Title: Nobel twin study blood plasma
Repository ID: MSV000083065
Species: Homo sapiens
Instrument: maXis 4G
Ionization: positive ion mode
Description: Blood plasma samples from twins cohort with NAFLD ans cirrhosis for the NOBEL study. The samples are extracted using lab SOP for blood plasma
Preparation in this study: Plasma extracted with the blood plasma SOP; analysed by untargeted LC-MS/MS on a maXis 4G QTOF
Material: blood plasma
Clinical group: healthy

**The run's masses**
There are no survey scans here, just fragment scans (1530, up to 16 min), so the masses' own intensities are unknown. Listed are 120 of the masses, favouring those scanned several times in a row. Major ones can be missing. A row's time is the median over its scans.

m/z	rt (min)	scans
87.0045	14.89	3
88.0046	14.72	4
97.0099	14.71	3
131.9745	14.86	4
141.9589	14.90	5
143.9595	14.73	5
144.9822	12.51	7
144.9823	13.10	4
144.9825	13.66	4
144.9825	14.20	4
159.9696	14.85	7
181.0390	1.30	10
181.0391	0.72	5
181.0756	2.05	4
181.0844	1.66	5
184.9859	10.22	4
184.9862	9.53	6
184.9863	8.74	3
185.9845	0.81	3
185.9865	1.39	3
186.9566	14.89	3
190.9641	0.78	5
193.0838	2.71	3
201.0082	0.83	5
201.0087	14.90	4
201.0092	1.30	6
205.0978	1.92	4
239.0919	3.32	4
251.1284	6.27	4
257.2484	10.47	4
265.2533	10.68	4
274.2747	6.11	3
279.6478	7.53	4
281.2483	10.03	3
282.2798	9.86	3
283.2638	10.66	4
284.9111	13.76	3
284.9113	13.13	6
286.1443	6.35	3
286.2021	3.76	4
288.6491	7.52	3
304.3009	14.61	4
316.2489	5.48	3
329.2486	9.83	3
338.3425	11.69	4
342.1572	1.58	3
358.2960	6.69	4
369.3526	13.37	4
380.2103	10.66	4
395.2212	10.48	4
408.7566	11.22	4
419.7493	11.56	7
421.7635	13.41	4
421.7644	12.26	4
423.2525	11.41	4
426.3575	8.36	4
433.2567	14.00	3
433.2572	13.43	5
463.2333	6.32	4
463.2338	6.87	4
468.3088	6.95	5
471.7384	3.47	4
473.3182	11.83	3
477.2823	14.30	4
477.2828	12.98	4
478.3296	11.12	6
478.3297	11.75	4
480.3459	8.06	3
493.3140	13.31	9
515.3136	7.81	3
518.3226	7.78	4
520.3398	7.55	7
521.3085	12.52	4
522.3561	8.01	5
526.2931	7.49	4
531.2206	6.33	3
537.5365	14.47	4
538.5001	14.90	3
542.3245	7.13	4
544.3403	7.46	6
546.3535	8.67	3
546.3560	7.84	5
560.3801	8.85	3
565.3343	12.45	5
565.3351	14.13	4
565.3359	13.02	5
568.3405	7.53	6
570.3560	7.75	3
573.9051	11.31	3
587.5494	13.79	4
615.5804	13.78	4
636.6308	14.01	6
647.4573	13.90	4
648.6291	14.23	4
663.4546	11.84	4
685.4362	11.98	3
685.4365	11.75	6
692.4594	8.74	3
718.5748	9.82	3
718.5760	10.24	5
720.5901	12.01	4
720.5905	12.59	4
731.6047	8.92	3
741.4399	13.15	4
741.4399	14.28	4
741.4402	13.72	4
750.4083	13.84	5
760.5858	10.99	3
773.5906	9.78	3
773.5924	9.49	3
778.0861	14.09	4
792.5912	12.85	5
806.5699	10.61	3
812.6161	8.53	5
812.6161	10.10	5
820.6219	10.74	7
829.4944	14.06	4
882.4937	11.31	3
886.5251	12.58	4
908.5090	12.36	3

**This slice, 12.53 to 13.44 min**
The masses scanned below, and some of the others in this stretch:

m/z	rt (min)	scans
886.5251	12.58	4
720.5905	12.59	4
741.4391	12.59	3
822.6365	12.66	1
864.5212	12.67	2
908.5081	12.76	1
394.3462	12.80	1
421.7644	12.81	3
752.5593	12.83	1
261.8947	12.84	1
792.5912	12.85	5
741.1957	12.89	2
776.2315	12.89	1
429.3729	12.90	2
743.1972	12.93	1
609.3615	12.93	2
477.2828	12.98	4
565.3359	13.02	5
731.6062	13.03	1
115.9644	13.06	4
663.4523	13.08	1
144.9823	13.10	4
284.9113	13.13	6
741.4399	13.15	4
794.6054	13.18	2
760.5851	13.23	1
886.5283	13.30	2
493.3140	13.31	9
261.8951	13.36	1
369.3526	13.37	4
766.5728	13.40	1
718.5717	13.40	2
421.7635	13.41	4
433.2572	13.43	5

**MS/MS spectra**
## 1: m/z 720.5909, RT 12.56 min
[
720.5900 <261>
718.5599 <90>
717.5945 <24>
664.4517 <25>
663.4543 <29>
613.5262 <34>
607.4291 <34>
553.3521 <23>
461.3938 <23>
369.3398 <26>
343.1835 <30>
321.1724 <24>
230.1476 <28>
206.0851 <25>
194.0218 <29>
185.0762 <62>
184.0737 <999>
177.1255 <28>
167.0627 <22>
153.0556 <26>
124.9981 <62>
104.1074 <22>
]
ether phosphatidylcholine; PC O-32:0; C40H82NO7P; [M+H]+.
Peak assignments:
720.5900 = C40H83NO7P+ (precursor)
184.0737 = C5H15NO4P+

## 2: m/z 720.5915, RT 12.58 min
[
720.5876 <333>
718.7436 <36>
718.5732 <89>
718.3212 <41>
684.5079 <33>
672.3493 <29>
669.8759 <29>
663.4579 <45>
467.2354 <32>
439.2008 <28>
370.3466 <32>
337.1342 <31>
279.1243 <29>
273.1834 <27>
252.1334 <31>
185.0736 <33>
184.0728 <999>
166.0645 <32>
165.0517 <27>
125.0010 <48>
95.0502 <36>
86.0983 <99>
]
Level 3: PC O-32:0 | C40H82NO7P | [M+H]+. Sum composition; the individual chains are not resolved.
Peak assignments:
720.5876 = C40H83NO7P+ (precursor)
184.0728 = C5H15NO4P+
125.0010 = C2H6O4P+

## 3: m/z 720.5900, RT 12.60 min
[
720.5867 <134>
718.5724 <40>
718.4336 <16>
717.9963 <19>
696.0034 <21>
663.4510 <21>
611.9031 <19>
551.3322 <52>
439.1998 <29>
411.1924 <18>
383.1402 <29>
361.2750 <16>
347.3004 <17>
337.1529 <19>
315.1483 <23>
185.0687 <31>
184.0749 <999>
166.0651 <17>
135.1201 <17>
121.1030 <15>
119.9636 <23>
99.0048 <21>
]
Level 3: PC O-32:0 | C40H82NO7P | [M+H]+.

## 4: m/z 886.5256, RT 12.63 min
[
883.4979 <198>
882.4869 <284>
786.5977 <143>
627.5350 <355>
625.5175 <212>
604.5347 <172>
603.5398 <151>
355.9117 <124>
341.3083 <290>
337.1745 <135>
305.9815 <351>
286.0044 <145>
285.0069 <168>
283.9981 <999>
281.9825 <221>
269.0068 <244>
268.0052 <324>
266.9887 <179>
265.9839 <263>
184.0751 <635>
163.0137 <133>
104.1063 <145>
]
No confident formula. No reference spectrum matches.

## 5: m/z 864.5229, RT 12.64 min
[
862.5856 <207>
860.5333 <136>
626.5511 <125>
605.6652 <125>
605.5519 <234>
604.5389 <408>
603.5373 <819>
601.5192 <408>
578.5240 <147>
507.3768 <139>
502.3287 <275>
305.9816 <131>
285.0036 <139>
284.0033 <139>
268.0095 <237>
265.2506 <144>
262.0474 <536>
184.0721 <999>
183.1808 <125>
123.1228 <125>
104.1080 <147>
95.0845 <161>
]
No confident formula. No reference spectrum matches.

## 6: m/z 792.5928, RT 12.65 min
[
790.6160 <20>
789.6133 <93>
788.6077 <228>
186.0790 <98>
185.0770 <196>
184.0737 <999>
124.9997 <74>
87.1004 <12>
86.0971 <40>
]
Level 3: PC O-38:6 | C46H82NO7P | [M+H]+.
Peak assignments:
184.0737 = C5H15NO4P+
124.9997 = C2H6O4P+

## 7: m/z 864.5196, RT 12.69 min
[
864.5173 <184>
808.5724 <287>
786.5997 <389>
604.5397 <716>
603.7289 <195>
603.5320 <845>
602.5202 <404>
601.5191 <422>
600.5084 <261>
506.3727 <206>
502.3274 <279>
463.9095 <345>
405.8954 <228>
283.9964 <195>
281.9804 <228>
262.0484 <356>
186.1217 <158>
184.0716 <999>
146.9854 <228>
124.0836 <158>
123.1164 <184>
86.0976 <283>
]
No confident formula. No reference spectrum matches.

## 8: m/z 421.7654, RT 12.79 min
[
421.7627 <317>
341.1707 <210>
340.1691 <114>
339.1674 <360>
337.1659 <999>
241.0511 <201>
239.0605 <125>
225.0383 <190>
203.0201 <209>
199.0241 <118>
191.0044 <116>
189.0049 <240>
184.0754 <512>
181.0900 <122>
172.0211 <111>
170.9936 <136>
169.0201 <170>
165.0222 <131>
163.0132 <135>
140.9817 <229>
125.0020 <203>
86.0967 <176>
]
No confident formula. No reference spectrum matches.

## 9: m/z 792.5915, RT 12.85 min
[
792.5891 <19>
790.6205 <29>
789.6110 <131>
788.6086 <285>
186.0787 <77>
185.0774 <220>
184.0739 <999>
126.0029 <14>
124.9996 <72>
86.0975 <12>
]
[M+H]+ of PC O-38:6, C46H82NO7P (rule-based lipid annotation).
Peak assignments:
792.5891 = C46H83NO7P+ (precursor)
184.0739 = C5H15NO4P+
124.9996 = C2H6O4P+

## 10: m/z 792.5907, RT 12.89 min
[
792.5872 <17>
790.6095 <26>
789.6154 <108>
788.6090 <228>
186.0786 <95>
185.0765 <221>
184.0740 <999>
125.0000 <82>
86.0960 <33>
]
[M+H]+ of PC O-38:6, C46H82NO7P (rule-based lipid annotation).
Peak assignments:
792.5872 = C46H83NO7P+ (precursor)
184.0740 = C5H15NO4P+
125.0000 = C2H6O4P+

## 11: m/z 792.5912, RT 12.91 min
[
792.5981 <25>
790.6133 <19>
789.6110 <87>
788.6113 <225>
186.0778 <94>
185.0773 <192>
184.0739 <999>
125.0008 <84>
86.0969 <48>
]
[M+H]+ of PC O-38:6, C46H82NO7P (rule-based lipid annotation).
Peak assignments:
792.5981 = C46H83NO7P+ (precursor)
184.0739 = C5H15NO4P+
125.0008 = C2H6O4P+
86.0969 = C5H12N+

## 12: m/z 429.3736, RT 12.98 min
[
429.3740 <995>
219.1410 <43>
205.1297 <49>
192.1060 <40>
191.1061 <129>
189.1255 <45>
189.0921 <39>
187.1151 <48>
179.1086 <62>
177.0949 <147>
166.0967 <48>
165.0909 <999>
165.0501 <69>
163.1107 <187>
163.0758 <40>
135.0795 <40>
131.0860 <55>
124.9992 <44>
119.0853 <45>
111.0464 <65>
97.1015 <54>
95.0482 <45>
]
Composition C29H49O2+; not identified further.
Peak assignments:
429.3740 = C29H49O2+ (precursor)
191.1061 = C12H15O2+
165.0909 = C10H13O2+
163.0758 = C10H11O2+
131.0860 = C10H11+
119.0853 = C9H11+
97.1015 = C7H13+

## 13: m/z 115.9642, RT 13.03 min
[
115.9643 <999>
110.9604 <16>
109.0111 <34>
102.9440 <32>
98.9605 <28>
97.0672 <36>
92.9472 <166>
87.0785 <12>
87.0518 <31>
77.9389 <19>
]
Reads as inorganic or metal-containing ion.

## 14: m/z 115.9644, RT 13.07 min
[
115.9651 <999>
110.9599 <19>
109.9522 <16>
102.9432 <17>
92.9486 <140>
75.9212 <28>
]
Reads as inorganic or metal-containing ion. This scan alone may not settle the call.

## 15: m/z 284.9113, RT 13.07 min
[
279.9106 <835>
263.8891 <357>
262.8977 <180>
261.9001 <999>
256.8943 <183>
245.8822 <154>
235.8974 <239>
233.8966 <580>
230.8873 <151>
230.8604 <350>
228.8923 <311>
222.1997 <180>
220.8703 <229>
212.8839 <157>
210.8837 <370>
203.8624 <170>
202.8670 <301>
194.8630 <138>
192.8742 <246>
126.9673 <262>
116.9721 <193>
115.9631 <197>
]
Reads as inorganic or metal-containing ion. This scan alone may not settle the call.

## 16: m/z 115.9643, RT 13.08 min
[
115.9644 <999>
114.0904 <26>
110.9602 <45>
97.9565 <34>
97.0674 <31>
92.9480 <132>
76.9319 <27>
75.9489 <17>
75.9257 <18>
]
Reads as inorganic or metal-containing ion. This scan alone may not settle the call.

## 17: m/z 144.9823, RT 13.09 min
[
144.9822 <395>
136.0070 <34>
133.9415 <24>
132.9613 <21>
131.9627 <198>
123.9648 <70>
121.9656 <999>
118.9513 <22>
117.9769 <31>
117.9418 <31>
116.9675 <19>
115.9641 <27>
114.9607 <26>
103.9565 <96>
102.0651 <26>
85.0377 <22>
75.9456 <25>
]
Reads as inorganic or metal-containing ion.

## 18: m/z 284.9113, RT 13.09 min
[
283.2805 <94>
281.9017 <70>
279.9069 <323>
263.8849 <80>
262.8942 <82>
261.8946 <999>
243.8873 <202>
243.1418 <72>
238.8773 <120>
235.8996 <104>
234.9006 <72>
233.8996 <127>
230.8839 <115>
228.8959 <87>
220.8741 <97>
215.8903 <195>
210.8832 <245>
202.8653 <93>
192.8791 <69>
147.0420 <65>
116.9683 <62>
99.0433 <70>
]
Reads as inorganic or metal-containing ion. This scan alone may not settle the call.

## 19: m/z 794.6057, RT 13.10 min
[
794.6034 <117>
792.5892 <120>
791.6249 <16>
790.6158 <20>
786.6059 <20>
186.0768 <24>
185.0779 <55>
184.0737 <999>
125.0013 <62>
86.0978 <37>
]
ether phosphatidylcholine; PC O-38:5; C46H84NO7P; [M+H]+. Sum composition; the individual chains are not resolved.
Peak assignments:
794.6034 = C46H85NO7P+ (precursor)
184.0737 = C5H15NO4P+

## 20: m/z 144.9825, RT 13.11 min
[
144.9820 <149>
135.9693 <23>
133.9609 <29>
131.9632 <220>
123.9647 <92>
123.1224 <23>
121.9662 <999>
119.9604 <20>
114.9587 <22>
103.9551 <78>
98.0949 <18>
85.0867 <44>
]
Reads as inorganic or metal-containing ion.

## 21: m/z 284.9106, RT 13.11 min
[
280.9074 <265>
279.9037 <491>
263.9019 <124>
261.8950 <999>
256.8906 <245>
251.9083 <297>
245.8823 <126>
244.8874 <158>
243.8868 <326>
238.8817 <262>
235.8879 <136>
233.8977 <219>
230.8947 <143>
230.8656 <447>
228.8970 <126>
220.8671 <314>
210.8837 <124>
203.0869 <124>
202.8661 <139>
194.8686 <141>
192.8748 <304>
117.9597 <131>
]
Reads as inorganic or metal-containing ion. This scan alone may not settle the call.

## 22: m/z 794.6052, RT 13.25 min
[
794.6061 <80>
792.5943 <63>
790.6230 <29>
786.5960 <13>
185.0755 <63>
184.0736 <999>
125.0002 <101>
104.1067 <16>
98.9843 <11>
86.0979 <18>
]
[M+H]+ of PC O-38:5, C46H84NO7P (rule-based lipid annotation).
Peak assignments:
794.6061 = C46H85NO7P+ (precursor)
184.0736 = C5H15NO4P+
125.0002 = C2H6O4P+

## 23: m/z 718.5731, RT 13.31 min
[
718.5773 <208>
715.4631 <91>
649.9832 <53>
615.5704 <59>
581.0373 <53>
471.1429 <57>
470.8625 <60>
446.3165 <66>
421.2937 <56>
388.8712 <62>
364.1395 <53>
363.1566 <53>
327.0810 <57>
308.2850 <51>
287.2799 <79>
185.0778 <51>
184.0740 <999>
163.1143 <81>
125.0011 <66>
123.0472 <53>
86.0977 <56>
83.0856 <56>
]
ether phosphatidylcholine; PC O-32:1; C40H80NO7P; [M+H]+.
Peak assignments:
718.5773 = C40H81NO7P+ (precursor)
363.1566 = C16H28O7P+
184.0740 = C5H15NO4P+
125.0011 = C2H6O4P+
86.0977 = C5H12N+
83.0856 = C6H11+

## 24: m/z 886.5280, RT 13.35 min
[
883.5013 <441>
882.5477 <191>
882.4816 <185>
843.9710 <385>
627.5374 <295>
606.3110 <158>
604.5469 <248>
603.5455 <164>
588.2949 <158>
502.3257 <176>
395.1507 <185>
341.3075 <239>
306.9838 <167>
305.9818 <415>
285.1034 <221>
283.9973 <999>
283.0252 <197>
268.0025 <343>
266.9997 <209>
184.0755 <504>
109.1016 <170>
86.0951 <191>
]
No confident formula. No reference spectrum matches.

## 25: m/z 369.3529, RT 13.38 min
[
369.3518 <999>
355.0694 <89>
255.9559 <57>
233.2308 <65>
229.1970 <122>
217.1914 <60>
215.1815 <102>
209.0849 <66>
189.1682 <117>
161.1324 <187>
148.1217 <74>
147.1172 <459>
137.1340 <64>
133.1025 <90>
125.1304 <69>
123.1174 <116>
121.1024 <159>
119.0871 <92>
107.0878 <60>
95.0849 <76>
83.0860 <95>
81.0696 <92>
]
Composition C27H45+; not identified further.
Peak assignments:
369.3518 = C27H45+ (precursor)
229.1970 = C17H25+ loss of C10H20
215.1815 = C16H23+ loss of C11H22
161.1324 = C12H17+
147.1172 = C11H15+
133.1025 = C10H13+
123.1174 = C9H15+
121.1024 = C9H13+
95.0849 = C7H11+
83.0860 = C6H11+
81.0696 = C6H9+

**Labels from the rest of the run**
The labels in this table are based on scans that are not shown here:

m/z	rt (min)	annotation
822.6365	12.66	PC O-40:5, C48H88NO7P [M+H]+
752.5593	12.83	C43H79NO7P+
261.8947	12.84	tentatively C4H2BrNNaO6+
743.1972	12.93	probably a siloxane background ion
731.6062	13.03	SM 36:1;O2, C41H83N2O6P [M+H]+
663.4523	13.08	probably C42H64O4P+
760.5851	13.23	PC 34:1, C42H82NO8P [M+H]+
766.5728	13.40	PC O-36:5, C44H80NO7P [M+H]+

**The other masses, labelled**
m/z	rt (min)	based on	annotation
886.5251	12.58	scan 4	unknown
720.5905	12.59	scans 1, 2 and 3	PC O-32:0, C40H82NO7P [M+H]+
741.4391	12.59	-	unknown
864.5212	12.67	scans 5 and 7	unknown
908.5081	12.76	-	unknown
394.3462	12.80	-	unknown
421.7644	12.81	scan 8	unknown
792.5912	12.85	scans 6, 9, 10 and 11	PC O-38:6, C46H82NO7P [M+H]+
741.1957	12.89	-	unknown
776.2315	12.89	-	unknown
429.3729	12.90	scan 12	C29H49O2+
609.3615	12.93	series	likely an ethoxylated polymer, in a series 44.026 Da apart in neutral mass
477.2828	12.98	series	likely an ethoxylated polymer, in a series 44.026 Da apart in neutral mass
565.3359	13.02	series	likely an ethoxylated polymer, in a series 44.026 Da apart in neutral mass
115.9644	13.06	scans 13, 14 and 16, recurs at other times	probably an inorganic or metal-containing ion (perhaps background, or a peak's tail)
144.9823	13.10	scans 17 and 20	probably an inorganic or metal-containing ion
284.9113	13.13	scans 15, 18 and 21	probably an inorganic or metal-containing ion
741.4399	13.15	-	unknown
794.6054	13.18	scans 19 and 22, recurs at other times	PC O-38:5, C46H84NO7P [M+H]+ (perhaps background, or a peak's tail)
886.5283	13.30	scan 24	unknown
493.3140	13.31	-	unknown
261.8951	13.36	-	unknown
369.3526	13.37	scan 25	C27H45+
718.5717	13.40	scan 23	PC O-32:1, C40H80NO7P [M+H]+
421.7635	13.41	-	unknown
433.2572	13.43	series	likely an ethoxylated polymer, in a series 44.026 Da apart in neutral mass